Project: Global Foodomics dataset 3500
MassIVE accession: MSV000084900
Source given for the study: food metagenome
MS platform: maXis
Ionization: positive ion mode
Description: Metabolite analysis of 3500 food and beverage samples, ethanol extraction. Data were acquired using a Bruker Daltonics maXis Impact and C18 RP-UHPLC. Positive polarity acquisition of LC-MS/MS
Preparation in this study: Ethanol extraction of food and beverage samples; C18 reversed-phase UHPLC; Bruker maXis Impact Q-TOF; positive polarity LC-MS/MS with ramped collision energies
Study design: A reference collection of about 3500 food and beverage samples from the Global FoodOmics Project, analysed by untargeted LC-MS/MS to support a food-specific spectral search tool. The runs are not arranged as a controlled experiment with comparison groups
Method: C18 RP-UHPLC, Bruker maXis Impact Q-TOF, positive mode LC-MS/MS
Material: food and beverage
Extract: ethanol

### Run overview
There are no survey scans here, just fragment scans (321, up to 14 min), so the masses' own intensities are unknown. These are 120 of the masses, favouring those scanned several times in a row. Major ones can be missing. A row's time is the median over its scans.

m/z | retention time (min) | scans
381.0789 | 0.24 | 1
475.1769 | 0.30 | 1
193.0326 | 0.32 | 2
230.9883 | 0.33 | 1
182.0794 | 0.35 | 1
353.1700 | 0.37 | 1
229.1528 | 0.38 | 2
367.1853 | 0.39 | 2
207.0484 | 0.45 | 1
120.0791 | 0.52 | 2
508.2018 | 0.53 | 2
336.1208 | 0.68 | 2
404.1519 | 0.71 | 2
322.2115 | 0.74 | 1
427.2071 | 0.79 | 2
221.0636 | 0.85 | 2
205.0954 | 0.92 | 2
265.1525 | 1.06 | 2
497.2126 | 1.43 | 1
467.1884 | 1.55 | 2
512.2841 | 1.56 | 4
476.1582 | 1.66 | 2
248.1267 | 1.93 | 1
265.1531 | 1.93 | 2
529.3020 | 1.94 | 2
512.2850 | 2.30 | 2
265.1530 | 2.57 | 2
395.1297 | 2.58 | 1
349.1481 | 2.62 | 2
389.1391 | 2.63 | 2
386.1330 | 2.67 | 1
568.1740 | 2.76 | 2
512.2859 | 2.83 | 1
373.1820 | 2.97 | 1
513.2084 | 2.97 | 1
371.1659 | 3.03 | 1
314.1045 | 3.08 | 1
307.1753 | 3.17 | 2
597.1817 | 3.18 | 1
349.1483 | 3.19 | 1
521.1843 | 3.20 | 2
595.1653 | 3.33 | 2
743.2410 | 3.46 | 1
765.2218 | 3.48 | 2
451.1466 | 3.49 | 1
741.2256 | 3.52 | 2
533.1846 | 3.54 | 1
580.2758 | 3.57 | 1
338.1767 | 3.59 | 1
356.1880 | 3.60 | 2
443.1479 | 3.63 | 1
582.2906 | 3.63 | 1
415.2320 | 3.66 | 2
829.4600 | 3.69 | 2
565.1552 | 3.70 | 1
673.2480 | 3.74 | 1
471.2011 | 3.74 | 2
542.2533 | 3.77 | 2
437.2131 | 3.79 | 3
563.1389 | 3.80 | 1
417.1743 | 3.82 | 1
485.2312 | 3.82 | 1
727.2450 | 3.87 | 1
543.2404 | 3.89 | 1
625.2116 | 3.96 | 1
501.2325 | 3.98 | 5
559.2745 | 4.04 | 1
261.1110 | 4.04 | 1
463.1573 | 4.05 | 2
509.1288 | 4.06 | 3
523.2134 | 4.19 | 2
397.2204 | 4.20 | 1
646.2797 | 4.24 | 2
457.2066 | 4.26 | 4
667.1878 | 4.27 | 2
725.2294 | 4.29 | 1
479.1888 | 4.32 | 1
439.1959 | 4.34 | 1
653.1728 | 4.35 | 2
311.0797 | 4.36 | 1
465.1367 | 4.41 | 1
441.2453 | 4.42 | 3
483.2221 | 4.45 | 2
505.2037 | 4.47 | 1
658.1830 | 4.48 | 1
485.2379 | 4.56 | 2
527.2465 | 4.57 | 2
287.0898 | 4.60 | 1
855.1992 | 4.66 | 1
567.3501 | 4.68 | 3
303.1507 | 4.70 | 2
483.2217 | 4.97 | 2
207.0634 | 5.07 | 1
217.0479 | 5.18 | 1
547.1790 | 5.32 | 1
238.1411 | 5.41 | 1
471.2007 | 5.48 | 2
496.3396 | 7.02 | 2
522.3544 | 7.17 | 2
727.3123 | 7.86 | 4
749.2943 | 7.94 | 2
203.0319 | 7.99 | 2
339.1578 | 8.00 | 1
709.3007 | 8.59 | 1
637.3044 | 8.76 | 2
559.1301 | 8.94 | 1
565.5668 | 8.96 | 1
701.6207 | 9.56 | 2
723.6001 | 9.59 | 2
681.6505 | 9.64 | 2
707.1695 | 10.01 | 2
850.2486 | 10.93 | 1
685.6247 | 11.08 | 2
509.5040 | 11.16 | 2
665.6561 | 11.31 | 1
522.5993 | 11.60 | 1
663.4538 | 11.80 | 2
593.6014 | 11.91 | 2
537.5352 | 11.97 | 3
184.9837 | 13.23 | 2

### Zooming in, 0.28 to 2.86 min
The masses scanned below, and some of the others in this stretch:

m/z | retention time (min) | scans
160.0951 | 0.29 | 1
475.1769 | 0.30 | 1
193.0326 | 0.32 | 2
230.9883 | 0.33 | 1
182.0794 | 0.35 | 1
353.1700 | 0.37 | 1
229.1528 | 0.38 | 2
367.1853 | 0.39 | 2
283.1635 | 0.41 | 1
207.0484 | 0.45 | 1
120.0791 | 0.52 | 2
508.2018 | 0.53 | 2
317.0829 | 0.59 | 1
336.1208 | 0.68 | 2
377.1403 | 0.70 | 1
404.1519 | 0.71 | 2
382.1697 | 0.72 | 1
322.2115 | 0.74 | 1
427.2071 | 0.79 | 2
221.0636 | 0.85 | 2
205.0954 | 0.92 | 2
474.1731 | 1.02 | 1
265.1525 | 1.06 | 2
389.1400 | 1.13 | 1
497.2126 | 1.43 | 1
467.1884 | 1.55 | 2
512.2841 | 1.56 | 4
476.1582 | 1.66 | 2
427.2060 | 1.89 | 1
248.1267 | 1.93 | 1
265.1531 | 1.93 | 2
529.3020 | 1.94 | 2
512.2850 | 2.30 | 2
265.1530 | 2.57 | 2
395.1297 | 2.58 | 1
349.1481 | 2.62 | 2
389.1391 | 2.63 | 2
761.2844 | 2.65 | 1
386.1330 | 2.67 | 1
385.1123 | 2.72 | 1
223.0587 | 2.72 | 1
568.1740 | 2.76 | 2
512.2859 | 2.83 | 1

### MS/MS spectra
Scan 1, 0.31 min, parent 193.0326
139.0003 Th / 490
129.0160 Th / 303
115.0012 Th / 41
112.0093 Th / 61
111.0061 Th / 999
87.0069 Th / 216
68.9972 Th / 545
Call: Likely Citric acid, O=C(O)CC(O)(CC(=O)O)C(=O)O (C6H8O7, [M+H]+). Class: Carboxylic acids and derivatives.
Peaks:
m/z 68.9972 C3HO2+
m/z 87.0069 C3H3O3+
m/z 111.0061 C5H3O3+
m/z 115.0012 C4H3O4+ (loss of C2H6O3)
m/z 129.0160 C5H5O4+ (loss of CH2O2 + H2O)
Ranked candidates for C6H8O7 [M+H]+:
Citric acid, O=C(O)CC(O)(CC(=O)O)C(=O)O (87%)
something else (13%)

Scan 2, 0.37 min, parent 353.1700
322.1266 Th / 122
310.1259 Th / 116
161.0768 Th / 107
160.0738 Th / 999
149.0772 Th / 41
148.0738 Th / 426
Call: [M+H]+ of C17H24N2O6; a weak lead is CNCCc1c[nH]c2ccc(OC3OC(CO)C(O)C(O)C3O)cc12 or something close to it. Class: Organooxygen compounds.
Peaks:
m/z 148.0738 C9H10NO+
m/z 160.0738 C10H10NO+
m/z 310.1259 C15H20NO6+ (loss of C2H5N)
m/z 322.1266 C16H20NO6+ (loss of CH5N)

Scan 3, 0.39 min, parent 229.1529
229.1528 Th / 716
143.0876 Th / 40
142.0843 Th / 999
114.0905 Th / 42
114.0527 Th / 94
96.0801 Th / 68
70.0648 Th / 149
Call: Ion formula probably C11H21N2O3+. A better scan would help confirm this.
Peaks:
m/z 70.0648 C4H8N+
m/z 96.0801 C6H10N+
m/z 114.0527 C5H8NO2+
m/z 114.0905 C6H12NO+
m/z 142.0843 C7H12NO2+ (loss of C4H9NO)
m/z 229.1528 C11H21N2O3+ (precursor)
Ranked candidates for C11H20N2O3 [M]+:
Tmap, CC(C(=O)N1CCCC1C(=O)[O-])[N+](C)(C)C (43%)
something else (57%)

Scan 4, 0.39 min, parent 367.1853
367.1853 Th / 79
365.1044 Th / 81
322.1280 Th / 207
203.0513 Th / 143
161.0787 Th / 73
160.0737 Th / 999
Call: [M+H]+ of C18H26N2O6; a weak lead is CN(C)CCc1c[nH]c2ccc(OC3OC(CO)C(O)C(O)C3O)cc12 or something close to it.
Peaks:
m/z 160.0737 C10H10NO+
m/z 203.0513 C8H11O6+
m/z 322.1280 C16H20NO6+ (loss of C2H7N)
m/z 367.1853 C18H27N2O6+ (precursor)

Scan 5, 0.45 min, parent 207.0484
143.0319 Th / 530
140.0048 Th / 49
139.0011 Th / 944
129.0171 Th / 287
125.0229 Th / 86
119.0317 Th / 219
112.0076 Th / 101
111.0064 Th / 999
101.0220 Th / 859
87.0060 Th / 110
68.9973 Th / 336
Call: [M+H]+ of C7H10O7; best candidate, uncertain: 2-hydroxy-2-(2-methoxy-2-oxoethyl)butanedioic acid, COC(=O)CC(O)(CC(=O)O)C(=O)O.
Peaks:
m/z 68.9973 C3HO2+
m/z 87.0060 C3H3O3+
m/z 101.0220 C4H5O3+
m/z 111.0064 C5H3O3+
m/z 119.0317 C4H7O4+ (loss of C3H4O3)
m/z 125.0229 C6H5O3+
m/z 129.0171 C5H5O4+ (loss of C2H6O3)
m/z 143.0319 C6H7O4+ (loss of CH2O2 + H2O)
Ranked candidates for C7H10O7 [M+H]+:
2-hydroxy-2-(2-methoxy-2-oxoethyl)butanedioic acid, COC(=O)CC(O)(CC(=O)O)C(=O)O (56%)
something else (44%)

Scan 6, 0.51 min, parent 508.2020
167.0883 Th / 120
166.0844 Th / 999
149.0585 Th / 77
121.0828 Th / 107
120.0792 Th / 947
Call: Ion formula probably C21H34NO13+. This ion alone may not settle the call.
Peaks:
m/z 120.0792 C8H10N+
m/z 149.0585 C9H9O2+
m/z 166.0844 C9H12NO2+

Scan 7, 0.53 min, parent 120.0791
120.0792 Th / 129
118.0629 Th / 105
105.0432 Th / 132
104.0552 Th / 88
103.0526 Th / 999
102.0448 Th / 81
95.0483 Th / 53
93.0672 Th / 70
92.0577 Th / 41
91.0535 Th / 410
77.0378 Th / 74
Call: The ion is C8H10N+.
Peaks:
m/z 77.0378 C6H5+ (loss of C2H5N)
m/z 91.0535 C7H7+ (loss of CH3N)
m/z 93.0672 C7H9+ (loss of HCN)
m/z 103.0526 C8H7+ (loss of NH3)
m/z 120.0792 C8H10N+ (precursor)

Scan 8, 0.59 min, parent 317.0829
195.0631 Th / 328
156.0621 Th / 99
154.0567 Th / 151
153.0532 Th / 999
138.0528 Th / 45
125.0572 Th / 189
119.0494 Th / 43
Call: Ion C11H18NaO9+, likely [M+Na]+ of C11H18O9; structure open. This ion alone may not settle the call.
Peaks:
m/z 119.0494 C8H7O+
m/z 153.0532 C8H9O3+
m/z 195.0631 C10H11O4+

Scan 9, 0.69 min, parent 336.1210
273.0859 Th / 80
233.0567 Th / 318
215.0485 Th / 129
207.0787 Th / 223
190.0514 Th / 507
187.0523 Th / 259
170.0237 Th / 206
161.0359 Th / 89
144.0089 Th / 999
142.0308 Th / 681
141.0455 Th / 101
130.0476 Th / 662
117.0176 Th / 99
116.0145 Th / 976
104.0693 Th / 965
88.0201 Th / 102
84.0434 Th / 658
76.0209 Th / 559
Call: [M+H]+ of C12H21N3O6S; probably Glutathione ethyl ester, CCOC(=O)CNC(=O)C(CS)NC(=O)CCC(N)C(=O)O or a near isomer. Class: Carboxylic acids and derivatives.
Peaks:
m/z 76.0209 C2H6NS+
m/z 84.0434 C4H6NO+
m/z 88.0201 C3H6NS+
m/z 104.0693 C4H10NO2+
m/z 116.0145 C4H6NOS+
m/z 130.0476 C5H8NO3+
m/z 141.0455 C6H9N2S+
m/z 142.0308 C6H8NOS+
m/z 144.0089 C5H6NO2S+
m/z 161.0359 C5H9N2O2S+
m/z 187.0523 C7H11N2O2S+
m/z 190.0514 C7H12NO3S+
m/z 207.0787 C7H15N2O3S+
m/z 233.0567 C8H13N2O4S+
m/z 273.0859 C11H17N2O4S+ (loss of CH5NO2)

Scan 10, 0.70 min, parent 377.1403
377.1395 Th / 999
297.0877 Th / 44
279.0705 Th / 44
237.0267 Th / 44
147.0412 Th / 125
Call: Ion formula probably C16H25O10+. This ion alone may not settle the call.
Peaks:
m/z 147.0412 C9H7O2+
m/z 279.0705 C10H15O9+ (loss of C6H10O)
m/z 377.1395 C16H25O10+ (precursor)

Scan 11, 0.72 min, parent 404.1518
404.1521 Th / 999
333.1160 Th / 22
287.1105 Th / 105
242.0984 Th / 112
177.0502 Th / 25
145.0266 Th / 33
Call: Ion C15H27NNaO10+, likely [M+Na]+ of C15H27NO10; structure open.
Peaks:
m/z 145.0266 C9H5O2+
m/z 177.0502 C8H10NaO3+
m/z 287.1105 C13H19O7+
m/z 333.1160 C14H21O9+
m/z 404.1521 C15H27NNaO10+ (precursor)
Ranked candidates for C15H27NO10 [M+Na]+:
CC(C)(COC1OC(CO)C(O)C(O)C1O)C(O)C(=O)NCCC(=O)O (19%)
something else (81%)

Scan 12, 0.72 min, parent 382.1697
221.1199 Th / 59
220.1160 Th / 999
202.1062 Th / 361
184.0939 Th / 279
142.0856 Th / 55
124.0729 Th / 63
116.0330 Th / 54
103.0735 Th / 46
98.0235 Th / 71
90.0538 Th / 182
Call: Appears at about the same time as scan 11, and together they fit one molecule, C15H27NO10, as [M+Na]+ there and [M+H]+ here. [M+H]+ of C15H27NO10; a weak lead is CC(C)(COC1OC(CO)C(O)C(O)C1O)C(O)C(=O)NCCC(=O)O or something close to it. Class: Fatty Acyls.
Peaks:
m/z 90.0538 C3H8NO2+
m/z 98.0235 C4H4NO2+
m/z 103.0735 C5H11O2+
m/z 116.0330 C4H6NO3+
m/z 124.0729 C7H10NO+
m/z 142.0856 C7H12NO2+
m/z 184.0939 C9H14NO3+
m/z 202.1062 C9H16NO4+
m/z 220.1160 C9H18NO5+
Ranked candidates for C15H27NO10 [M+H]+:
CC(C)(COC1OC(CO)C(O)C(O)C1O)C(O)C(=O)NCCC(=O)O (23%)
something else (77%)

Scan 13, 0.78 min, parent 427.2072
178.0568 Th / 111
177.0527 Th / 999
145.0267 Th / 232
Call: Ion C20H31N2O8+, likely [M+H]+ of C20H30N2O8; structure open. Class: Organooxygen compounds.
Peaks:
m/z 145.0267 C9H5O2+
m/z 177.0527 C10H9O3+
Ranked candidates for C20H30N2O8 [M+H]+:
COc1cc(C=CC(=O)NCCCCN)ccc1OC1OC(CO)C(O)C(O)C1O (in silico) (23%)
something else (77%)

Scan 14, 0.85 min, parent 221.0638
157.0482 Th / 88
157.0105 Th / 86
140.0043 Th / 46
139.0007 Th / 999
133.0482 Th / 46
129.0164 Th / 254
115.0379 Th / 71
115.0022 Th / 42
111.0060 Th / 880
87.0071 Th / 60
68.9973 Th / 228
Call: Ion C8H13O7+, likely [M+H]+ of C8H12O7; structure open. Class: Carboxylic acids and derivatives.
Peaks:
m/z 68.9973 C3HO2+
m/z 87.0071 C3H3O3+
m/z 111.0060 C5H3O3+
m/z 115.0022 C4H3O4+
m/z 115.0379 C5H7O3+
m/z 129.0164 C5H5O4+ (loss of C3H8O3)
m/z 133.0482 C5H9O4+ (loss of C3H4O3)
m/z 157.0105 C6H5O5+
m/z 157.0482 C7H9O4+ (loss of CH2O2 + H2O)
Ranked candidates for C8H12O7 [M+H]+:
2-(2-ethoxy-2-oxoethyl)-2-hydroxybutanedioic acid, CCOC(=O)CC(O)(CC(=O)O)C(=O)O (45%)
Citronensauredimethylester, COC(=O)CC(O)(CC(=O)OC)C(=O)O (3%)
2-acetyloxy-4-ethoxy-2-hydroxy-4-oxobutanoic acid, CCOC(=O)CC(O)(OC(C)=O)C(=O)O (3%)
something else (49%)

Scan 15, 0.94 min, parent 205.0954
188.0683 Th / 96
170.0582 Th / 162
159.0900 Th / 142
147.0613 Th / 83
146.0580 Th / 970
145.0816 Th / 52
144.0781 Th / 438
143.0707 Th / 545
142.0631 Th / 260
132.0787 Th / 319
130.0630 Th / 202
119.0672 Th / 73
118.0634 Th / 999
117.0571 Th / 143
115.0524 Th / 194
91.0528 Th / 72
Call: Likely Tryptophan, NC(Cc1c[nH]c2ccccc12)C(=O)O (C11H12N2O2, [M+H]+). Class: Indoles and derivatives.
Peaks:
m/z 91.0528 C7H7+
m/z 115.0524 C9H7+ (loss of C2H6N2O2)
m/z 118.0634 C8H8N+ from *c1c[nH]c2ccccc12
m/z 130.0630 C9H8N+ indolylmethyl (quinolinium)
m/z 132.0787 C9H10N+ from *Cc1c[nH]c2ccccc12
m/z 142.0631 C10H8N+ (loss of CH5NO2)
m/z 144.0781 C10H10N+ (loss of CH3NO2)
m/z 146.0580 C9H8NO+ (loss of C2H5NO)
m/z 159.0900 C10H11N2+ tryptophan immonium
m/z 170.0582 C11H8NO+ (loss of H2O + NH3)
m/z 188.0683 C11H10NO2+ (loss of NH3)
Ranked candidates for C11H12N2O2 [M+H]+:
Tryptophan, NC(Cc1c[nH]c2ccccc12)C(=O)O (72%)
something else (28%)

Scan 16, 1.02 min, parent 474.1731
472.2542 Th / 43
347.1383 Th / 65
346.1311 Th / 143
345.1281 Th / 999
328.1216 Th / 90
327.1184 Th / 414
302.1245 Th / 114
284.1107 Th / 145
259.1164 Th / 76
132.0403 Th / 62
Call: Likely Folinic acid, Nc1nc(=O)c2c([nH]1)NCC(CNc1ccc(C(=O)NC(CCC(=O)O)C(=O)O)cc1)N2C=O (C20H23N7O7, [M+H]+). Class: Carboxylic acids and derivatives.
Peaks:
m/z 345.1281 C15H17N6O4+
Ranked candidates for C20H23N7O7 [M+H]+:
Folinic acid, Nc1nc(=O)c2c([nH]1)NCC(CNc1ccc(C(=O)NC(CCC(=O)O)C(=O)O)cc1)N2C=O (75%)
CN1C(=O)c2nc(N)nc(=O)n2CC1CNc1ccc(C(=O)NC(CCC(=O)O)C(=O)O)cc1 (5%)
10-Formyltetrahydrofolate, Nc1nc2c(c(=O)[nH]1)NC(CN(C=O)c1ccc(C(=O)NC(CCC(=O)O)C(=O)O)cc1)CN2 (3%)
something else (17%)

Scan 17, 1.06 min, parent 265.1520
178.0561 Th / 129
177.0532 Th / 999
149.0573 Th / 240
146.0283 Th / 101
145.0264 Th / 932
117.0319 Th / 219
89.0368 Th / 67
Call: Feruloylputrescine, COc1cc(C=CC(=O)NCCCCN)ccc1O; C14H20N2O3, [M+H]+. No standard was run. Class: Cinnamic acids and derivatives.
Peaks:
m/z 89.0368 C7H5+
m/z 117.0319 C8H5O+
m/z 145.0264 C9H5O2+
m/z 149.0573 C9H9O2+ from *C=Cc1ccc(O)c(OC)c1
m/z 177.0532 C10H9O3+ feruloyl acylium
Ranked candidates for C14H20N2O3 [M+H]+:
Feruloylputrescine, COc1cc(C=CC(=O)NCCCCN)ccc1O (96%)
something else (4%)

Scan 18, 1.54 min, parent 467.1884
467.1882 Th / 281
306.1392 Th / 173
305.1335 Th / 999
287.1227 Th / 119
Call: Ion C21H32NaO10+, likely [M+Na]+ of C21H32O10; structure open.
Peaks:
m/z 287.1227 C15H20NaO4+
m/z 305.1335 C15H22NaO5+
m/z 467.1882 C21H32NaO10+ (precursor)

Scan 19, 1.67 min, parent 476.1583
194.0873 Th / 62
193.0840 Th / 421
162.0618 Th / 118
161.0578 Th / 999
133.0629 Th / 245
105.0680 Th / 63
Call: Ion formula probably C20H30NO10S+.
Peaks:
m/z 105.0680 C8H9+
m/z 133.0629 C9H9O+
m/z 161.0578 C10H9O2+
m/z 193.0840 C11H13O3+

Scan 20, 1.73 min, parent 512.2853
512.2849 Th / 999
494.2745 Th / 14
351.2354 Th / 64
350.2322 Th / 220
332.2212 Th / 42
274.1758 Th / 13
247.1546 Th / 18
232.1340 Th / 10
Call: Ion C26H42NO9+, likely [M+H]+ of C26H41NO9; structure open.
Peaks:
m/z 274.1758 C17H24NO2+
m/z 332.2212 C20H30NO3+
m/z 350.2322 C20H32NO4+
m/z 494.2745 C26H40NO8+ (loss of H2O)
m/z 512.2849 C26H42NO9+ (precursor)

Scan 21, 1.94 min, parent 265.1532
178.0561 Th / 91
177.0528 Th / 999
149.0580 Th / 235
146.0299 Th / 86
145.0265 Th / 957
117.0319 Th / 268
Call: Feruloylputrescine, COc1cc(C=CC(=O)NCCCCN)ccc1O; C14H20N2O3, [M+H]+. No standard was run. Class: Cinnamic acids and derivatives.
Peaks:
m/z 117.0319 C8H5O+
m/z 145.0265 C9H5O2+
m/z 149.0580 C9H9O2+ from *C=Cc1ccc(O)c(OC)c1
m/z 177.0528 C10H9O3+ feruloyl acylium
Ranked candidates for C14H20N2O3 [M+H]+:
Feruloylputrescine, COc1cc(C=CC(=O)NCCCCN)ccc1O (96%)
something else (4%)

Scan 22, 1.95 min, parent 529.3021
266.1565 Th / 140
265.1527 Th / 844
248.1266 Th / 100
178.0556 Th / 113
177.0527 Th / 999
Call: Comes out with scan 21, and the two masses fit one molecule, C14H20N2O3, as [M+H]+ there and [2M+H]+ here. The ion is then C28H41N4O6+.
Peaks:
m/z 177.0527 C10H9O3+
m/z 248.1266 C14H18NO3+

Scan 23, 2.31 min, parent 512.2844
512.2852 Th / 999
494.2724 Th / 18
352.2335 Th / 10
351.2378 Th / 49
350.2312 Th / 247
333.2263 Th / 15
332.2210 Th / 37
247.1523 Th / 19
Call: Ion C26H42NO9+, likely [M+H]+ of C26H41NO9; structure open.
Peaks:
m/z 247.1523 C12H23O5+
m/z 332.2210 C20H30NO3+
m/z 350.2312 C20H32NO4+
m/z 494.2724 C26H40NO8+ (loss of H2O)
m/z 512.2852 C26H42NO9+ (precursor)

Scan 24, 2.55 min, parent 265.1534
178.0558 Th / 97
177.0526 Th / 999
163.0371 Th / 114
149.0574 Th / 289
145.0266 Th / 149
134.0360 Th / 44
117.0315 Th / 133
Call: Feruloylputrescine, COc1cc(C=CC(=O)NCCCCN)ccc1O; C14H20N2O3, [M+H]+. No standard was run. Class: Cinnamic acids and derivatives.
Peaks:
m/z 117.0315 C8H5O+
m/z 145.0266 C9H5O2+
m/z 149.0574 C9H9O2+ from *C=Cc1ccc(O)c(OC)c1
m/z 163.0371 C9H7O3+ caffeoyl acylium
m/z 177.0526 C10H9O3+ feruloyl acylium
Ranked candidates for C14H20N2O3 [M+H]+:
Feruloylputrescine, COc1cc(C=CC(=O)NCCCCN)ccc1O (94%)
something else (6%)

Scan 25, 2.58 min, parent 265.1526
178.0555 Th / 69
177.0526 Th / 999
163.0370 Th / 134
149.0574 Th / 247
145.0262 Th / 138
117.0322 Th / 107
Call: Feruloylputrescine, COc1cc(C=CC(=O)NCCCCN)ccc1O; C14H20N2O3, [M+H]+. No standard was run. Class: Cinnamic acids and derivatives.
Peaks:
m/z 117.0322 C8H5O+
m/z 145.0262 C9H5O2+
m/z 149.0574 C9H9O2+ from *C=Cc1ccc(O)c(OC)c1
m/z 163.0370 C9H7O3+ caffeoyl acylium
m/z 177.0526 C10H9O3+ feruloyl acylium
Ranked candidates for C14H20N2O3 [M+H]+:
Feruloylputrescine, COc1cc(C=CC(=O)NCCCCN)ccc1O (94%)
something else (6%)

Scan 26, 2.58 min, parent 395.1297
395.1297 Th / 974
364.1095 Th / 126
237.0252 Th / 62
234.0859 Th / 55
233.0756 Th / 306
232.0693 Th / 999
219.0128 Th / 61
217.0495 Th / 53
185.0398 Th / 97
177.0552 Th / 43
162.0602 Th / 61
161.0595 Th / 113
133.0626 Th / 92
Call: [M+Na]+ of C17H24O9; a weak lead is Syringin, COc1cc(C=CCO)cc(OC)c1OC1OC(CO)C(O)C(O)C1O or something close to it. Class: Organooxygen compounds.
Peaks:
m/z 161.0595 C10H9O2+
m/z 185.0398 C6H10NaO5+
m/z 217.0495 C12H9O4+
m/z 219.0128 C7H7O8+
m/z 395.1297 C17H24NaO9+ (precursor)

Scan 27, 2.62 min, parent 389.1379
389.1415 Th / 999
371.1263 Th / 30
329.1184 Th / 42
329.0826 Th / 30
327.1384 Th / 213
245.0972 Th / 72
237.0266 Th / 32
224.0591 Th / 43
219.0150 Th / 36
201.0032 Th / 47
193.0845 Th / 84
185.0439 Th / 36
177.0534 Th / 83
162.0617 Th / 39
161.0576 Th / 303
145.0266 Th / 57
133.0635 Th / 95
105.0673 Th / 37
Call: Ion C15H26NaO10+, likely [M+Na]+ of C15H26O10; structure open.
Peaks:
m/z 133.0635 C9H9O+
m/z 145.0266 C9H5O2+
m/z 161.0576 C10H9O2+
m/z 177.0534 C10H9O3+
m/z 185.0439 C8H9O5+
m/z 193.0845 C11H13O3+
m/z 327.1384 C14H24NaO7+ (loss of CH2O3)
m/z 329.0826 C12H18NaO9+ (loss of C3H8O)
m/z 371.1263 C15H24NaO9+ (loss of H2O)
m/z 389.1415 C15H26NaO10+ (precursor)
Ranked candidates for C15H26O10 [M+Na]+:
CC(C)OC1OC(COC(=O)CC(C)(O)CC(=O)O)C(O)C(O)C1O (38%)
CC(C)OC1OC(CO)C(OC(=O)CC(C)(O)CC(=O)O)C(O)C1O (10%)
something else (52%)

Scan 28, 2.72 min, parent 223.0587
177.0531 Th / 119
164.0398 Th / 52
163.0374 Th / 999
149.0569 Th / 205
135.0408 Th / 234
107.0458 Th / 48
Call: Ion formula probably C11H11O5+. A better scan would help confirm this.
Peaks:
m/z 135.0408 C8H7O2+ (loss of C3H4O3)
m/z 149.0569 C9H9O2+ (loss of C2H2O3)
m/z 163.0374 C9H7O3+ (loss of C2H4O2)
m/z 177.0531 C10H9O3+ (loss of CH2O2)

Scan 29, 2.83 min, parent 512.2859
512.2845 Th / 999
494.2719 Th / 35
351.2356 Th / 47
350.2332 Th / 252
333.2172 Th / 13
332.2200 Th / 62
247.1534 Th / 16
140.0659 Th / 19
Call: Ion formula probably C26H42NO9+. A better scan would help confirm this.

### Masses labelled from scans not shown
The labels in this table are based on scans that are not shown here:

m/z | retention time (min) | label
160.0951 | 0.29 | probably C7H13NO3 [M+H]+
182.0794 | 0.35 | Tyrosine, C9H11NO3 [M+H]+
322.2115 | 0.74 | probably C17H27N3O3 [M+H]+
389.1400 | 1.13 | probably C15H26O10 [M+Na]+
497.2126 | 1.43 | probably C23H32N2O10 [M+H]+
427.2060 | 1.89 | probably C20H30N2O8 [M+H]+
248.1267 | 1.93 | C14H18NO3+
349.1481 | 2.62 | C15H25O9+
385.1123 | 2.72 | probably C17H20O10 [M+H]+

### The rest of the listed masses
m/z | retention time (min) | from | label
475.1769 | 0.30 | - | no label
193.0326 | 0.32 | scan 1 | likely Citric acid, C6H8O7 [M+H]+
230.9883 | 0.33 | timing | probably [M+K]+ of the molecule that gives 193.0326 (likely Citric acid)
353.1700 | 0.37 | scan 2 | tentatively CNCCc1c[nH]c2ccc(OC3OC(CO)C(O)C(O)C3O)cc12 or an isomer, C17H24N2O6 [M+H]+
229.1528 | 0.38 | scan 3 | tentatively C11H21N2O3+
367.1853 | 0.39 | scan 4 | tentatively CN(C)CCc1c[nH]c2ccc(OC3OC(CO)C(O)C(O)C3O)cc12 or an isomer, C18H26N2O6 [M+H]+
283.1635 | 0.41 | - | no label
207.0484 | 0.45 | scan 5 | tentatively 2-hydroxy-2-(2-methoxy-2-oxoethyl)butanedioic acid, C7H10O7 [M+H]+
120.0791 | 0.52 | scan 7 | C8H10N+
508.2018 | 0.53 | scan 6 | tentatively C21H34NO13+
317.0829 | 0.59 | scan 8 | probably C11H18O9 [M+Na]+
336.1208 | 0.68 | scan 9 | likely Glutathione ethyl ester or an isomer, C12H21N3O6S [M+H]+
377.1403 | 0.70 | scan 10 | tentatively C16H25O10+
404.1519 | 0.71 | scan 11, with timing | probably [M+Na]+ of the molecule that gives 382.1697 (C15H27NO10)
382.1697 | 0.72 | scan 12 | tentatively CC(C)(COC1OC(CO)C(O)C(O)C1O)C(O)C(=O)NCCC(=O)O or an isomer, C15H27NO10 [M+H]+
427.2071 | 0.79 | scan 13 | probably C20H30N2O8 [M+H]+
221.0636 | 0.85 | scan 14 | probably C8H12O7 [M+H]+
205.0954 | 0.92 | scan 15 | likely Tryptophan, C11H12N2O2 [M+H]+
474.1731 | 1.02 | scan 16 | likely Folinic acid, C20H23N7O7 [M+H]+
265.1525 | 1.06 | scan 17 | Feruloylputrescine, C14H20N2O3 [M+H]+
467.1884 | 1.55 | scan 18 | probably C21H32O10 [M+Na]+
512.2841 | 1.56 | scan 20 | probably C26H41NO9 [M+H]+
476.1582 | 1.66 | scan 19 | tentatively C20H30NO10S+
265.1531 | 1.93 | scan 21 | Feruloylputrescine, C14H20N2O3 [M+H]+
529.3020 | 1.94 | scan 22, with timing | probably [2M+H]+ of the molecule that gives 265.1531 (Feruloylputrescine)
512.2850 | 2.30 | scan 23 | probably C26H41NO9 [M+H]+
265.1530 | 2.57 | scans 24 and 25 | Feruloylputrescine, C14H20N2O3 [M+H]+
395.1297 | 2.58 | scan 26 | tentatively Syringin or an isomer, C17H24O9 [M+Na]+
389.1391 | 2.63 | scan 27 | probably C15H26O10 [M+Na]+
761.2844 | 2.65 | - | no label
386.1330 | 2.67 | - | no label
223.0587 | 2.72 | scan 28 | tentatively C11H11O5+
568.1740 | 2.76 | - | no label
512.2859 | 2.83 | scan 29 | tentatively C26H42NO9+

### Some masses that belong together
- At 0.32 min, 2 masses probably come from one molecule, likely Citric acid (C6H8O7): 193.0326 [M+H]+ and 230.9883 [M+K]+.
- At 0.72 min, 2 masses probably come from one molecule, tentatively CC(C)(COC1OC(CO)C(O)C(O)C1O)C(O)C(=O)NCCC(=O)O or an isomer (C15H27NO10): 382.1697 [M+H]+ and 404.1519 [M+Na]+.
- At 1.93 min, 2 masses probably come from one molecule, Feruloylputrescine (C14H20N2O3): 265.1531 [M+H]+ and 529.3020 [2M+H]+.